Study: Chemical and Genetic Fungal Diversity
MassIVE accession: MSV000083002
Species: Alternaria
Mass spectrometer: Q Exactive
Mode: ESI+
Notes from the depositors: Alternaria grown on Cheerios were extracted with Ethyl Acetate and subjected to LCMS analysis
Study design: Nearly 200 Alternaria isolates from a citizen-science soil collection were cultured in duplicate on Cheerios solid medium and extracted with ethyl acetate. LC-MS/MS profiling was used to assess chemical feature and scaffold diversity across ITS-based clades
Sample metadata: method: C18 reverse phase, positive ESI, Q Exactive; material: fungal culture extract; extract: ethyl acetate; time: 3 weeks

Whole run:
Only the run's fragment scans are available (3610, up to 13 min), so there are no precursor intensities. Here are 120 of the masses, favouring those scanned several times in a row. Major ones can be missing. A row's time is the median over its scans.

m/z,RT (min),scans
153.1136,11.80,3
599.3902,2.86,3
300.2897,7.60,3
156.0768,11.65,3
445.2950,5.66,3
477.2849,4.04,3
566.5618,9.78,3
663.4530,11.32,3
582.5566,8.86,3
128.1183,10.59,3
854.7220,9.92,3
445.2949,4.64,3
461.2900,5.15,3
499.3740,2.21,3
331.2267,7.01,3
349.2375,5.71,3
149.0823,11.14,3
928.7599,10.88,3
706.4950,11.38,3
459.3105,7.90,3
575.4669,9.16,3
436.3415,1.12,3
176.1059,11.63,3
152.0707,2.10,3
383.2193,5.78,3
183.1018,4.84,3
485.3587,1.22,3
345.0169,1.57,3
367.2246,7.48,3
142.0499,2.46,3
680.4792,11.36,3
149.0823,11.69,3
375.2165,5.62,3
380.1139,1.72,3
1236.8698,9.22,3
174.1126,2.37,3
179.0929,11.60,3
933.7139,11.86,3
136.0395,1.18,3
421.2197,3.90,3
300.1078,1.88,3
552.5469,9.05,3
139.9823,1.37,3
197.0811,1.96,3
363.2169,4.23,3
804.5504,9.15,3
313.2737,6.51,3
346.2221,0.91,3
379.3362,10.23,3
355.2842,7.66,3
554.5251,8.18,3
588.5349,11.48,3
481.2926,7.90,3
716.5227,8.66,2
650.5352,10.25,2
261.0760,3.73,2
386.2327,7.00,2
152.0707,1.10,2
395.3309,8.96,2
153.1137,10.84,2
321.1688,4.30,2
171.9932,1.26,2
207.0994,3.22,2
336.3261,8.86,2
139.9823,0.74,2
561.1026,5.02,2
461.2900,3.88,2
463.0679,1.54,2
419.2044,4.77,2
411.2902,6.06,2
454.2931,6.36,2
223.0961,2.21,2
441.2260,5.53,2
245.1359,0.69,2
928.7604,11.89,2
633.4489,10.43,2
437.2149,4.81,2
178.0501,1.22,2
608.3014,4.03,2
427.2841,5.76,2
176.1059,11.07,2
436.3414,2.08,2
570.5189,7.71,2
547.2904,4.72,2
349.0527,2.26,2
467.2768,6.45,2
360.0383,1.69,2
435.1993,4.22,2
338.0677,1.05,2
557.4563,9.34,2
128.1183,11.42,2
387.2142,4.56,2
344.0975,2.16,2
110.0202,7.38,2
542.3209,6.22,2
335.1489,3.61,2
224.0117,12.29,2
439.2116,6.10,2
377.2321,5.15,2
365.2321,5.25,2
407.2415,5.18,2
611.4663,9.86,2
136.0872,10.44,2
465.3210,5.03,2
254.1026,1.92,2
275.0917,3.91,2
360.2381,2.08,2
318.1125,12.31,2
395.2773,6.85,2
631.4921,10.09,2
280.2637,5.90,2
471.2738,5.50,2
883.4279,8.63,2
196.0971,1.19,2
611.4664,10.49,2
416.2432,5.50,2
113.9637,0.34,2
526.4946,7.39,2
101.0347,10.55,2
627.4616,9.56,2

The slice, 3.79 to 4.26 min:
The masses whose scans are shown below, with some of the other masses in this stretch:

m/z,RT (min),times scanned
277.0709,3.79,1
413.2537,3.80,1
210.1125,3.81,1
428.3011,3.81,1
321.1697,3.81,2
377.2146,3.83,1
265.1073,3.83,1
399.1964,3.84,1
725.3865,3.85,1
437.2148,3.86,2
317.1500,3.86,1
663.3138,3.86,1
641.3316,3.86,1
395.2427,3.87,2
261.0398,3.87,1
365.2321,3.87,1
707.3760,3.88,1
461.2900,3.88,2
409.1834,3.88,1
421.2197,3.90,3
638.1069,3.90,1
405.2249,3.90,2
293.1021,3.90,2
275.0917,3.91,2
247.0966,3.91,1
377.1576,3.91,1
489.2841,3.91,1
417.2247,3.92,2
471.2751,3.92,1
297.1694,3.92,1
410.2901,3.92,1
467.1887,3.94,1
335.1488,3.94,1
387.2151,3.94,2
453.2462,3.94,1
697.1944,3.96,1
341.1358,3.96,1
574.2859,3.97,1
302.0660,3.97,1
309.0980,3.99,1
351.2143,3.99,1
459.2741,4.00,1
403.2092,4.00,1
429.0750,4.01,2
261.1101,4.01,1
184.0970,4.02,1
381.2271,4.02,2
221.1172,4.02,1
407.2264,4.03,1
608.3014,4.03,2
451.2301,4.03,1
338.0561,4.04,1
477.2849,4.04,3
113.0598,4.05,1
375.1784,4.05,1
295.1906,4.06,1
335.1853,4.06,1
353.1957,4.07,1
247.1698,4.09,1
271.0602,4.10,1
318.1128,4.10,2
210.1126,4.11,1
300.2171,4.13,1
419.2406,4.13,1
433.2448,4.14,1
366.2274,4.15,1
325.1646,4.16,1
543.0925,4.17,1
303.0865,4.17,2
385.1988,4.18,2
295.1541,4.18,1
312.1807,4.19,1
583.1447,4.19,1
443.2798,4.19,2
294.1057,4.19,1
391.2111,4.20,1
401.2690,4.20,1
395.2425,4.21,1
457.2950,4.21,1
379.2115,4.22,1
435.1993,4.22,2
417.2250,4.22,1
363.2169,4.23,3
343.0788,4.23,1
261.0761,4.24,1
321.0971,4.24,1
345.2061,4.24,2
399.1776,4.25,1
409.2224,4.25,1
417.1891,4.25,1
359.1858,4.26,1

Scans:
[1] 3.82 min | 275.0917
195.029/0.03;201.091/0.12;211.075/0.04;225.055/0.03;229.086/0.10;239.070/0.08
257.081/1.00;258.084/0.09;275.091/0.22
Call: Composition C15H15O5+; not identified further. Class: Benzopyrans.
Assigned peaks:
- 201.091 = C13H13O2+ loss of C2H2O3
- 229.086 = C14H13O3+ loss of CH2O2
- 239.070 = C15H11O3+ loss of 2 H2O
- 257.081 = C15H13O4+ loss of H2O
- 275.091 = precursor

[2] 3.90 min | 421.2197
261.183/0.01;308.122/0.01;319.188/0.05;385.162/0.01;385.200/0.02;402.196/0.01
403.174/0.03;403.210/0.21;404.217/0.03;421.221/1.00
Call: C21H34NaO7+; most likely C21H34O7 as [M+Na]+. No structure assigned.
Assigned peaks:
- 261.183 = C15H26NaO2+ loss of C6H8O5
- 319.188 = C17H28NaO4+ loss of C4H6O3
- 403.210 = C21H32NaO6+ loss of H2O
- 404.217 = C21H33NaO6+•
- 421.221 = precursor

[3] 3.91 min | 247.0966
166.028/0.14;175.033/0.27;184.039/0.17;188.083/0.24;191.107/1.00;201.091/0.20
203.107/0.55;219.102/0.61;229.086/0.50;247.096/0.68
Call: Composition C14H15O4+; not identified further.
Assigned peaks:
- 188.083 = C12H12O2+•
- 191.107 = C12H15O2+ loss of C2O2
- 201.091 = C13H13O2+ loss of CH2O2
- 203.107 = C13H15O2+ loss of CO2
- 219.102 = C13H15O3+ loss of CO
- 229.086 = C14H13O3+ loss of H2O
- 247.096 = precursor

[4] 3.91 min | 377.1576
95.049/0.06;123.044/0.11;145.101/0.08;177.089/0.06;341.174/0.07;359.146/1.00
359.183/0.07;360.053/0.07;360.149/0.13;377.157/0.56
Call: C18H26NaO7+; most likely C18H26O7 as [M+Na]+. No structure assigned.
Assigned peaks:
- 95.049 = C6H7O+
- 123.044 = C7H7O2+
- 145.101 = C11H13+
- 177.089 = C9H14NaO2+
- 359.146 = C18H24NaO6+ loss of H2O
- 377.157 = precursor

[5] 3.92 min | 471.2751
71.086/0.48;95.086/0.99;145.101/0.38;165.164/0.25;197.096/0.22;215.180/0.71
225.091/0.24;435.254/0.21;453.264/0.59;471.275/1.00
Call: Composition C28H39O6+; not identified further.
Assigned peaks:
- 71.086 = C5H11+
- 95.086 = C7H11+
- 145.101 = C11H13+
- 165.164 = C12H21+
- 197.096 = C14H13O+
- 215.180 = C16H23+
- 225.091 = C15H13O2+
- 435.254 = C28H35O4+ loss of 2 H2O
- 453.264 = C28H37O5+ loss of H2O
- 471.275 = precursor
Chance of each structure for C28H38O6 [M+H]+:
- 0.13 Asperfloketal B, Cc1c2c(cc3c1C(O)C1OC(=O)CC4C(C)C5OC3(OC5C(C)C(C)C)C41C)CC(O)CC2
- 0.13 Eremoxylarin A, C=C(C=O)C1CC2(C)C(=CC1=O)C(OC(=O)C=CC(C)=CC(C)CC(C)CC)CCC2C(=O)O
- 0.74 not listed

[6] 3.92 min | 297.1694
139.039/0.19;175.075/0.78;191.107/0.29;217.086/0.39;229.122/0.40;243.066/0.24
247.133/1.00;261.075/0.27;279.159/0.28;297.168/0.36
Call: C16H25O5+; most likely C16H24O5 as [M+H]+. No structure assigned.
Assigned peaks:
- 139.039 = C7H7O3+ loss of C9H18O2
- 191.107 = C12H15O2+ loss of C4H10O3
- 217.086 = C13H13O3+
- 229.122 = C15H17O2+
- 247.133 = C15H19O3+
- 279.159 = C16H23O4+ loss of H2O
- 297.168 = precursor

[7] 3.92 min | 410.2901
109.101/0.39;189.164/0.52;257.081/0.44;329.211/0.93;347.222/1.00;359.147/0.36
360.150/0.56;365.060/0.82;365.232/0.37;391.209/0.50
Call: Composition C23H40NO5+; not identified further. Class: Prenol lipids.
Assigned peaks:
- 109.101 = C8H13+
- 189.164 = C14H21+
- 329.211 = C21H29O3+
- 347.222 = C21H31O4+
- 365.232 = C21H33O5+ loss of C2H7N

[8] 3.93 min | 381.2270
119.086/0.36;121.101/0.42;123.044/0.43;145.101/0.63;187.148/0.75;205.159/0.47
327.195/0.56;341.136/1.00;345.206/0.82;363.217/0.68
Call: C21H33O6+; most likely C21H32O6 as [M+H]+. No structure assigned.
Assigned peaks:
- 119.086 = C9H11+
- 123.044 = C7H7O2+
- 145.101 = C11H13+
- 187.148 = C14H19+ loss of C7H14O6
- 205.159 = C14H21O+ loss of C7H12O5
- 327.195 = C21H27O3+ loss of 3 H2O
- 345.206 = C21H29O4+ loss of 2 H2O
- 363.217 = C21H31O5+ loss of H2O

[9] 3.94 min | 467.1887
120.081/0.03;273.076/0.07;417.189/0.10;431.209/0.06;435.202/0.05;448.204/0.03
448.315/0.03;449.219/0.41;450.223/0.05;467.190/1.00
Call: Best ion formula, uncertain: C21H32NaO10+. This scan alone may not settle the call.

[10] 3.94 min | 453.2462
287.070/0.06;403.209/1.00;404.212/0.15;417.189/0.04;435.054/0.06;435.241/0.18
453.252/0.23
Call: Best ion formula, uncertain: C22H38NaO8+.

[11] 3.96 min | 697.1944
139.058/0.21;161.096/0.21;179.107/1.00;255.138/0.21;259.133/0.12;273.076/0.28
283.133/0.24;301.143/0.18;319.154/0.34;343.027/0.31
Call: No confident formula. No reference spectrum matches.

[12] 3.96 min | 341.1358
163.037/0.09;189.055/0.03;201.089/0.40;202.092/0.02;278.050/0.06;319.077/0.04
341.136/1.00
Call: No confident formula. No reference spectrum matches.

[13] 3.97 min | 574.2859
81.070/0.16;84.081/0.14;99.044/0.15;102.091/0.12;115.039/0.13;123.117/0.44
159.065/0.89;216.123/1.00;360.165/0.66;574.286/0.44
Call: Best ion formula, uncertain: C27H44NO12+.
Assigned peaks:
- 81.070 = C6H9+
- 84.081 = C5H10N+
- 99.044 = C5H7O2+
- 102.091 = C5H12NO+
- 115.039 = C5H7O3+
- 123.117 = C9H15+
- 159.065 = C7H11O4+
- 216.123 = C10H18NO4+
- 360.165 = C16H26NO8+
- 574.286 = precursor

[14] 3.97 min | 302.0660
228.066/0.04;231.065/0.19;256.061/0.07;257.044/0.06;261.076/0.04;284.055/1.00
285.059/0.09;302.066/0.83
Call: C15H12NO6+; most likely C15H11NO6 as [M+H]+. No structure assigned.
Assigned peaks:
- 228.066 = C13H10NO3+ loss of C2H2O3
- 231.065 = C13H11O4+ loss of C2HNO2
- 256.061 = C14H10NO4+ loss of CH2O2
- 257.044 = C14H9O5+ loss of CH3NO
- 284.055 = C15H10NO5+ loss of H2O
- 302.066 = precursor

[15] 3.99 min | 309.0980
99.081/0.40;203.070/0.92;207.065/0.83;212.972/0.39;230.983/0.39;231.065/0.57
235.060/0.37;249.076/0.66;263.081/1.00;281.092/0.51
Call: Neutral losses: C2H4O2 to 249.076. Small ions: 99.081 C6H11O+. No confident formula. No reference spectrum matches.

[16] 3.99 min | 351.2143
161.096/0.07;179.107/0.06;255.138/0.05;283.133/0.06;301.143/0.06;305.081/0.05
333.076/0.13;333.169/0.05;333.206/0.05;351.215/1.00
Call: C18H32NaO5+; most likely C18H32O5 as [M+Na]+. No structure assigned.

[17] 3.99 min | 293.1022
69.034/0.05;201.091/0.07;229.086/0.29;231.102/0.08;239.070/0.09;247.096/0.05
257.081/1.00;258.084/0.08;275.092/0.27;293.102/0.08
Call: C15H16O6, seen as [M+H]+. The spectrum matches Altenuene, C1(O)CC2(C)OC(=O)c3c(O)cc(OC)cc3C2=CC1O (MSI level 2). (Organoheterocyclic compounds / Benzopyrans).
Assigned peaks:
- 201.091 = C13H13O2+ loss of C2H4O4
- 229.086 = C14H13O3+ loss of CH2O2 + H2O
- 231.102 = C14H15O3+ loss of CH2O3
- 239.070 = C15H11O3+ loss of 3 H2O
- 247.096 = C14H15O4+ loss of CH2O2
- 257.081 = C15H13O4+ loss of 2 H2O
- 275.092 = C15H15O5+ loss of H2O
- 293.102 = precursor

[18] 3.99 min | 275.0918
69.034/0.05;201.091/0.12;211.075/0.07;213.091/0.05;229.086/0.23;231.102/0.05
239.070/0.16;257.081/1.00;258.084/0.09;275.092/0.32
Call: Composition C15H15O5+; not identified further. Class: Benzopyrans.
Assigned peaks:
- 69.034 = C4H5O+
- 201.091 = C13H13O2+ loss of C2H2O3
- 211.075 = C14H11O2+ loss of CH2O2 + H2O
- 213.091 = C14H13O2+ loss of CH2O3
- 229.086 = C14H13O3+ loss of CH2O2
- 231.102 = C14H15O3+ loss of CO2
- 239.070 = C15H11O3+ loss of 2 H2O
- 257.081 = C15H13O4+ loss of H2O
- 275.092 = precursor

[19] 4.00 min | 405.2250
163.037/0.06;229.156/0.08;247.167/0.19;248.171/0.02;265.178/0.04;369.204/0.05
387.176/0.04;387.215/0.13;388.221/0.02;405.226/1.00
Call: C21H34NaO6+; most likely C21H34O6 as [M+Na]+. No structure assigned.
Assigned peaks:
- 163.037 = C7H8NaO3+
- 229.156 = C14H22NaO+ loss of C7H12O5
- 247.167 = C14H24NaO2+ loss of C7H10O4
- 265.178 = C14H26NaO3+ loss of C7H8O3
- 387.215 = C21H32NaO5+ loss of H2O
- 405.226 = precursor

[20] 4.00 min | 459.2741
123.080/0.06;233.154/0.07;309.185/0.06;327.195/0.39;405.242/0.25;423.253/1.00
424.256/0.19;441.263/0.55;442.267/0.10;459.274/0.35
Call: Composition C27H39O6+; not identified further. Class: Steroids and steroid derivatives.
Assigned peaks:
- 123.080 = C8H11O+
- 233.154 = C15H21O2+
- 309.185 = C21H25O2+ loss of C6H14O4
- 327.195 = C21H27O3+ loss of C6H12O3
- 405.242 = C27H33O3+ loss of 3 H2O
- 423.253 = C27H35O4+ loss of 2 H2O
- 441.263 = C27H37O5+ loss of H2O
- 459.274 = precursor

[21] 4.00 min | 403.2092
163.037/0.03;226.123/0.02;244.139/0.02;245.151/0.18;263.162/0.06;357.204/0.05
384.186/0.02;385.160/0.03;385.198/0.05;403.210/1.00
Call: C21H32NaO6+; most likely C21H32O6 as [M+Na]+. No structure assigned.
Assigned peaks:
- 163.037 = C7H8NaO3+
- 245.151 = C14H22NaO2+ loss of C7H10O4
- 263.162 = C14H24NaO3+ loss of C7H8O3
- 357.204 = C20H30NaO4+ loss of CH2O2
- 385.198 = C21H30NaO5+ loss of H2O
- 403.210 = precursor

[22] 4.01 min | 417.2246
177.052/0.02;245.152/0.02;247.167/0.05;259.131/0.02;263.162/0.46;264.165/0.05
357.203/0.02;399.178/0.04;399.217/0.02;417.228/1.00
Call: No confident formula. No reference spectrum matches.

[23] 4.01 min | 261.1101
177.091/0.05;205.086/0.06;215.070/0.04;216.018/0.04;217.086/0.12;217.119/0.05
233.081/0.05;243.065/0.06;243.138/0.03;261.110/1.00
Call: Probably not a sample metabolite as such: calcium adduct ion, CaC7H22N2O4Na+.

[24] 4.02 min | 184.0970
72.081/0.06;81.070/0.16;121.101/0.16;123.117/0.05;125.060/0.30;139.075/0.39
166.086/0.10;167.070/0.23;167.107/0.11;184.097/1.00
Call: C9H14NO3+; most likely C9H13NO3 as [M+H]+. No structure assigned.
Assigned peaks:
- 72.081 = C4H10N+ loss of C5H4O3
- 81.070 = C6H9+ loss of C3H5NO3
- 125.060 = C7H9O2+ loss of C2H5NO
- 139.075 = C8H11O2+ loss of CH3NO
- 166.086 = C9H12NO2+ loss of H2O
- 167.070 = C9H11O3+ loss of NH3
- 184.097 = precursor
Chance of each structure for C9H13NO3 [M+H]+:
- 0.20 3-Aipta, CC(=O)C1=C(O)C(C(C)C)NC1=O
- 0.80 not listed

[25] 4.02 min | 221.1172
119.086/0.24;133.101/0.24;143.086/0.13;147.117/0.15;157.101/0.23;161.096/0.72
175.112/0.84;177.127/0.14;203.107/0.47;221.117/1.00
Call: Composition C13H17O3+; not identified further.
Assigned peaks:
- 119.086 = C9H11+ loss of C4H6O3
- 133.101 = C10H13+ loss of C3H4O3
- 143.086 = C11H11+ loss of C2H6O3
- 147.117 = C11H15+ loss of C2H2O3
- 157.101 = C12H13+ loss of CH2O2 + H2O
- 161.096 = C11H13O+ loss of C2H4O2
- 175.112 = C12H15O+ loss of CH2O2
- 177.127 = C12H17O+ loss of CO2
- 203.107 = C13H15O2+ loss of H2O
- 221.117 = precursor

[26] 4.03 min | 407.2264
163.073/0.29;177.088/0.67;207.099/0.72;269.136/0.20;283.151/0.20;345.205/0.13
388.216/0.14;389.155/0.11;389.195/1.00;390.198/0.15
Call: Best ion formula, uncertain: C15H31N6O7+.

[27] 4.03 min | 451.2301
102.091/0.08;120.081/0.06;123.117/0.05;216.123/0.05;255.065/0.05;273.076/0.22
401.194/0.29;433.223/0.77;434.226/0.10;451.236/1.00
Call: Small ions: 123.117 C9H15+, 120.081 C8H10N+, 102.091 C5H12NO+. No confident formula. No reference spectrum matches.

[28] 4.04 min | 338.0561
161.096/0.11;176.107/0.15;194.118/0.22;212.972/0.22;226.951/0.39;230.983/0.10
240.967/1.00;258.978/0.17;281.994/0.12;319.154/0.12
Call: Likely inorganic or metal-containing ion. This scan alone may not settle the call.

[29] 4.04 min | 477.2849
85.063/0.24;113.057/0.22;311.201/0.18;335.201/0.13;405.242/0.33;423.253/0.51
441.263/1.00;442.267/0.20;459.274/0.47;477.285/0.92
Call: Composition C27H41O7+; not identified further.
Assigned peaks:
- 311.201 = C21H27O2+ loss of C6H14O5
- 405.242 = C27H33O3+
- 423.253 = C27H35O4+ loss of 3 H2O
- 441.263 = C27H37O5+ loss of 2 H2O
- 459.274 = C27H39O6+ loss of H2O
- 477.285 = precursor

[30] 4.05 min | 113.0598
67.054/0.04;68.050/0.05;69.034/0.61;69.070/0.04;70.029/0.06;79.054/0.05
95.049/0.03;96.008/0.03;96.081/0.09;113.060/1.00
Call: Composition C6H9O2+; not identified further.
Assigned peaks:
- 67.054 = C5H7+ loss of CH2O2
- 69.034 = C4H5O+ loss of C2H4O
- 69.070 = C5H9+ loss of CO2
- 95.049 = C6H7O+ loss of H2O
- 113.060 = precursor
Chance of each structure for C6H10O3 [M+H-H2O]+:
- 0.39 (Hydroxyethyl)methacrylate, C=C(C)C(=O)OCCO
- 0.61 not listed

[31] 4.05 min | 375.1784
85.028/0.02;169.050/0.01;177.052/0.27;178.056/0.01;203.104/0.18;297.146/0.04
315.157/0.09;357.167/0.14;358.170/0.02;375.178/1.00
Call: C19H28NaO6+; most likely C19H28O6 as [M+Na]+. No structure assigned.
Assigned peaks:
- 85.028 = C4H5O2+
- 169.050 = C8H9O4+
- 177.052 = C8H10NaO3+ loss of C11H18O3
- 203.104 = C11H16NaO2+ loss of C8H12O4
- 297.146 = C17H22NaO3+ loss of C2H6O3
- 315.157 = C17H24NaO4+ loss of C2H4O2
- 357.167 = C19H26NaO5+ loss of H2O
- 375.178 = precursor

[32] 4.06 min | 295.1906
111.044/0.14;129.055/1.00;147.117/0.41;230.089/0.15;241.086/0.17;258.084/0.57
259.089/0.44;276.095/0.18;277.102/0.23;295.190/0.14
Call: Best ion formula, uncertain: C17H27O4+.

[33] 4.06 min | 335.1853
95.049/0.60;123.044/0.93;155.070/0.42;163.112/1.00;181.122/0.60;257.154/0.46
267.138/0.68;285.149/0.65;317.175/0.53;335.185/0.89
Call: Composition C19H27O5+; not identified further.
Assigned peaks:
- 95.049 = C6H7O+
- 123.044 = C7H7O2+
- 155.070 = C8H11O3+ loss of C11H16O2
- 163.112 = C11H15O+ loss of C8H12O4
- 181.122 = C11H17O2+ loss of C8H10O3
- 257.154 = C17H21O2+ loss of C2H6O3
- 267.138 = C18H19O2+
- 285.149 = C18H21O3+
- 317.175 = C19H25O4+ loss of H2O
- 335.185 = precursor

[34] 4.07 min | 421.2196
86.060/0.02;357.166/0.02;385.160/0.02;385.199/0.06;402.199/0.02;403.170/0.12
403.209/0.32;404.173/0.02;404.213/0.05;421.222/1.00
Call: C21H34NaO7+; most likely C21H34O7 as [M+Na]+. No structure assigned.
Assigned peaks:
- 403.209 = C21H32NaO6+ loss of H2O
- 421.222 = precursor

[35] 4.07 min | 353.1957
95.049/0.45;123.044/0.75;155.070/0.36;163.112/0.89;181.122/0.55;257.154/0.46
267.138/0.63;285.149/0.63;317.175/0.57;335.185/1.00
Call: Appears at about the same time as scan 31, and together they fit one molecule, C19H28O6, as [M+Na]+ there and [M+H]+ here. The ion is then C19H29O6+.
Assigned peaks:
- 95.049 = C6H7O+
- 123.044 = C7H7O2+
- 155.070 = C8H11O3+ loss of C11H18O3
- 163.112 = C11H15O+ loss of C8H14O5
- 181.122 = C11H17O2+ loss of C8H12O4
- 257.154 = C17H21O2+
- 267.138 = C18H19O2+
- 285.149 = C18H21O3+
- 317.175 = C19H25O4+ loss of 2 H2O
- 335.185 = C19H27O5+ loss of H2O

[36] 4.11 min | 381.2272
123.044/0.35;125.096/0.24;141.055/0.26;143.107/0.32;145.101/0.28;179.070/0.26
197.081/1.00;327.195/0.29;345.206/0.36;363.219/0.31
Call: Composition C21H33O6+; not identified further.
Assigned peaks:
- 123.044 = C7H7O2+
- 125.096 = C8H13O+
- 141.055 = C7H9O3+
- 143.107 = C8H15O2+
- 145.101 = C11H13+
- 179.070 = C10H11O3+
- 197.081 = C10H13O4+ loss of C11H20O2
- 327.195 = C21H27O3+ loss of 3 H2O
- 345.206 = C21H29O4+ loss of 2 H2O

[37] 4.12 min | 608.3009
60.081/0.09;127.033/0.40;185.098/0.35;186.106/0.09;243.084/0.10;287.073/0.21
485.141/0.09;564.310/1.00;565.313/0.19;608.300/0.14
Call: Neutral losses: CO2 to 564.310. Small ions: 60.081 C3H10N+. No confident formula. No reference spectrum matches.

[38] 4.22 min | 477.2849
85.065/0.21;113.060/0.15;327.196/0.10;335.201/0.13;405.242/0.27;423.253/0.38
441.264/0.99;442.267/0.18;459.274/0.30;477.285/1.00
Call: Composition C27H41O7+; not identified further.
Assigned peaks:
- 85.065 = C5H9O+
- 113.060 = C6H9O2+
- 327.196 = C21H27O3+ loss of C6H14O4
- 405.242 = C27H33O3+
- 423.253 = C27H35O4+ loss of 3 H2O
- 441.264 = C27H37O5+ loss of 2 H2O
- 459.274 = C27H39O6+ loss of H2O
- 477.285 = precursor

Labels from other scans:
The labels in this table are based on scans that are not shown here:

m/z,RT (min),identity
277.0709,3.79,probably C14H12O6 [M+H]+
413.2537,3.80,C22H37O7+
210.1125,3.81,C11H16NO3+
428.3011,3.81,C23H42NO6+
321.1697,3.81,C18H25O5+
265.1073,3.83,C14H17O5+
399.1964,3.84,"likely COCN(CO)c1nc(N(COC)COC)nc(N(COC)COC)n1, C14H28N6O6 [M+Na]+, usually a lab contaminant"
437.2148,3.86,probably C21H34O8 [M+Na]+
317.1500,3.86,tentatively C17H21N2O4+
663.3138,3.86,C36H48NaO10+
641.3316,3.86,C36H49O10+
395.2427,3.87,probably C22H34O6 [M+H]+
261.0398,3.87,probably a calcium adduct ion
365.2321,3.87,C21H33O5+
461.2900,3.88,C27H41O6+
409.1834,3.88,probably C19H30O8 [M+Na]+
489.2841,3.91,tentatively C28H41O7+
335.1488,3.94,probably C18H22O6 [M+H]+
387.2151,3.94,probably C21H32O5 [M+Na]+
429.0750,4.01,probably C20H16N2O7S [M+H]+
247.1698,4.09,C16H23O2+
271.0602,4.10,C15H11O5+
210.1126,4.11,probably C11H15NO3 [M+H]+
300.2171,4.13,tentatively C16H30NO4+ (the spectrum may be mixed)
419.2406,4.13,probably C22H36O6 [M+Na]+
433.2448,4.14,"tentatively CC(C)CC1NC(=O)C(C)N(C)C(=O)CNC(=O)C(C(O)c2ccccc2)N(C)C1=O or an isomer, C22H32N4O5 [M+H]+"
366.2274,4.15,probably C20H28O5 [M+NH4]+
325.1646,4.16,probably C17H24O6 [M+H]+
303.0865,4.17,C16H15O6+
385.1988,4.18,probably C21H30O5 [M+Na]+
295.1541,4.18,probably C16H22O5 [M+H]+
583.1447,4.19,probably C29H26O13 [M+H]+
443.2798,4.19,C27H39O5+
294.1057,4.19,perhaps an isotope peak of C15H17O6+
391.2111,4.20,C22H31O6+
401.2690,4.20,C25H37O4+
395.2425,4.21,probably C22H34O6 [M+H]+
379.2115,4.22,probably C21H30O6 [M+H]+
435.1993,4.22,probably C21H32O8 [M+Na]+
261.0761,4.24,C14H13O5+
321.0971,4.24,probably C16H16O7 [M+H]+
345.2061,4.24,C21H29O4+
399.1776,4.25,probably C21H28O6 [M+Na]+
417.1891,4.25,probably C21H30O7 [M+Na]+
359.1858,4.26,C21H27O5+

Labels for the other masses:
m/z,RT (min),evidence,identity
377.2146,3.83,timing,"probably [M+H]+ of the molecule that gives 399.1964 (likely COCN(CO)c1nc(N(COC)COC)nc(N(COC)COC)n1), usually a lab contaminant"
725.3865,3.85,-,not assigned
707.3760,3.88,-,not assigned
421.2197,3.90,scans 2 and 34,probably C21H34O7 [M+Na]+
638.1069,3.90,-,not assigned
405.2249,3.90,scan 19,probably C21H34O6 [M+Na]+
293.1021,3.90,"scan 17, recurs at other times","putatively Altenuene, C15H16O6 [M+H]+ (perhaps background, or a peak's tail)"
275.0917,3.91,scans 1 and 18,C15H15O5+
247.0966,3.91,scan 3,C14H15O4+
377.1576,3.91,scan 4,probably C18H26O7 [M+Na]+
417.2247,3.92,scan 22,not assigned
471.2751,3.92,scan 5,C28H39O6+
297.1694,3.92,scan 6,probably C16H24O5 [M+H]+
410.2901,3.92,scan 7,C23H40NO5+
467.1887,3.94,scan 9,tentatively C21H32NaO10+
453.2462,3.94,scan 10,tentatively C22H38NaO8+
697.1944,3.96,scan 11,not assigned
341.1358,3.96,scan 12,not assigned
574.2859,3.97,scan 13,tentatively C27H44NO12+
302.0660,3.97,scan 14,probably C15H11NO6 [M+H]+
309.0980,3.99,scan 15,not assigned
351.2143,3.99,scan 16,probably C18H32O5 [M+Na]+
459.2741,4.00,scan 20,C27H39O6+
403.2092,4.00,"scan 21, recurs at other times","probably C21H32O6 [M+Na]+ (perhaps background, or a peak's tail)"
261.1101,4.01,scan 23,probably a calcium adduct ion
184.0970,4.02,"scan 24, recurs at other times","probably C9H13NO3 [M+H]+ (perhaps background, or a peak's tail)"
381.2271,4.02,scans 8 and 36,probably C21H32O6 [M+H]+
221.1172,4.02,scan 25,C13H17O3+
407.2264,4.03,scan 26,tentatively C15H31N6O7+
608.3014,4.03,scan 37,not assigned
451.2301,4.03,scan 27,not assigned
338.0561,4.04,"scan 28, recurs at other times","probably an inorganic or metal-containing ion (perhaps background, or a peak's tail)"
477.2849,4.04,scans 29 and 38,C27H41O7+
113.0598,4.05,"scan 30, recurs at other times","C6H9O2+ (perhaps background, or a peak's tail)"
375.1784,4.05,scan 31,probably C19H28O6 [M+Na]+
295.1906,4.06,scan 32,tentatively C17H27O4+
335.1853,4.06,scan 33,C19H27O5+
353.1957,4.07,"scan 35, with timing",probably [M+H]+ of the molecule that gives 375.1784 (C19H28O6)
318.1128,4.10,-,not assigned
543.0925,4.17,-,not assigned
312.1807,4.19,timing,probably [M+NH4]+ of the molecule that gives 295.1541 (C16H22O5)
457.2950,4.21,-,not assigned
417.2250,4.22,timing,probably [M+Na]+ of the molecule that gives 395.2425 (C22H34O6)
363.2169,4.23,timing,probably [M+H]+ of the molecule that gives 385.1988 (C21H30O5)
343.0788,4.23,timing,probably [M+Na]+ of the molecule that gives 321.0971 (C16H16O7)
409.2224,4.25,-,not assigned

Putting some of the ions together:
- At 3.84 min, 2 masses probably come from one molecule, likely COCN(CO)c1nc(N(COC)COC)nc(N(COC)COC)n1 (C14H28N6O6), usually a lab contaminant: 399.1964 [M+Na]+ and 377.2146 [M+H]+.
- At 4.05 min, 2 masses probably come from one molecule, C19H28O6: 375.1784 [M+Na]+ and 353.1957 [M+H]+.
- At 4.18 min, 2 masses probably come from one molecule, C21H30O5: 385.1988 [M+Na]+ and 363.2169 [M+H]+.
- At 4.18 min, 2 masses probably come from one molecule, C16H22O5: 295.1541 [M+H]+ and 312.1807 [M+NH4]+.
- At 4.21 min, 2 masses probably come from one molecule, C22H34O6: 395.2425 [M+H]+ and 417.2250 [M+Na]+.
- At 4.24 min, 2 masses probably come from one molecule, C16H16O7: 321.0971 [M+H]+ and 343.0788 [M+Na]+.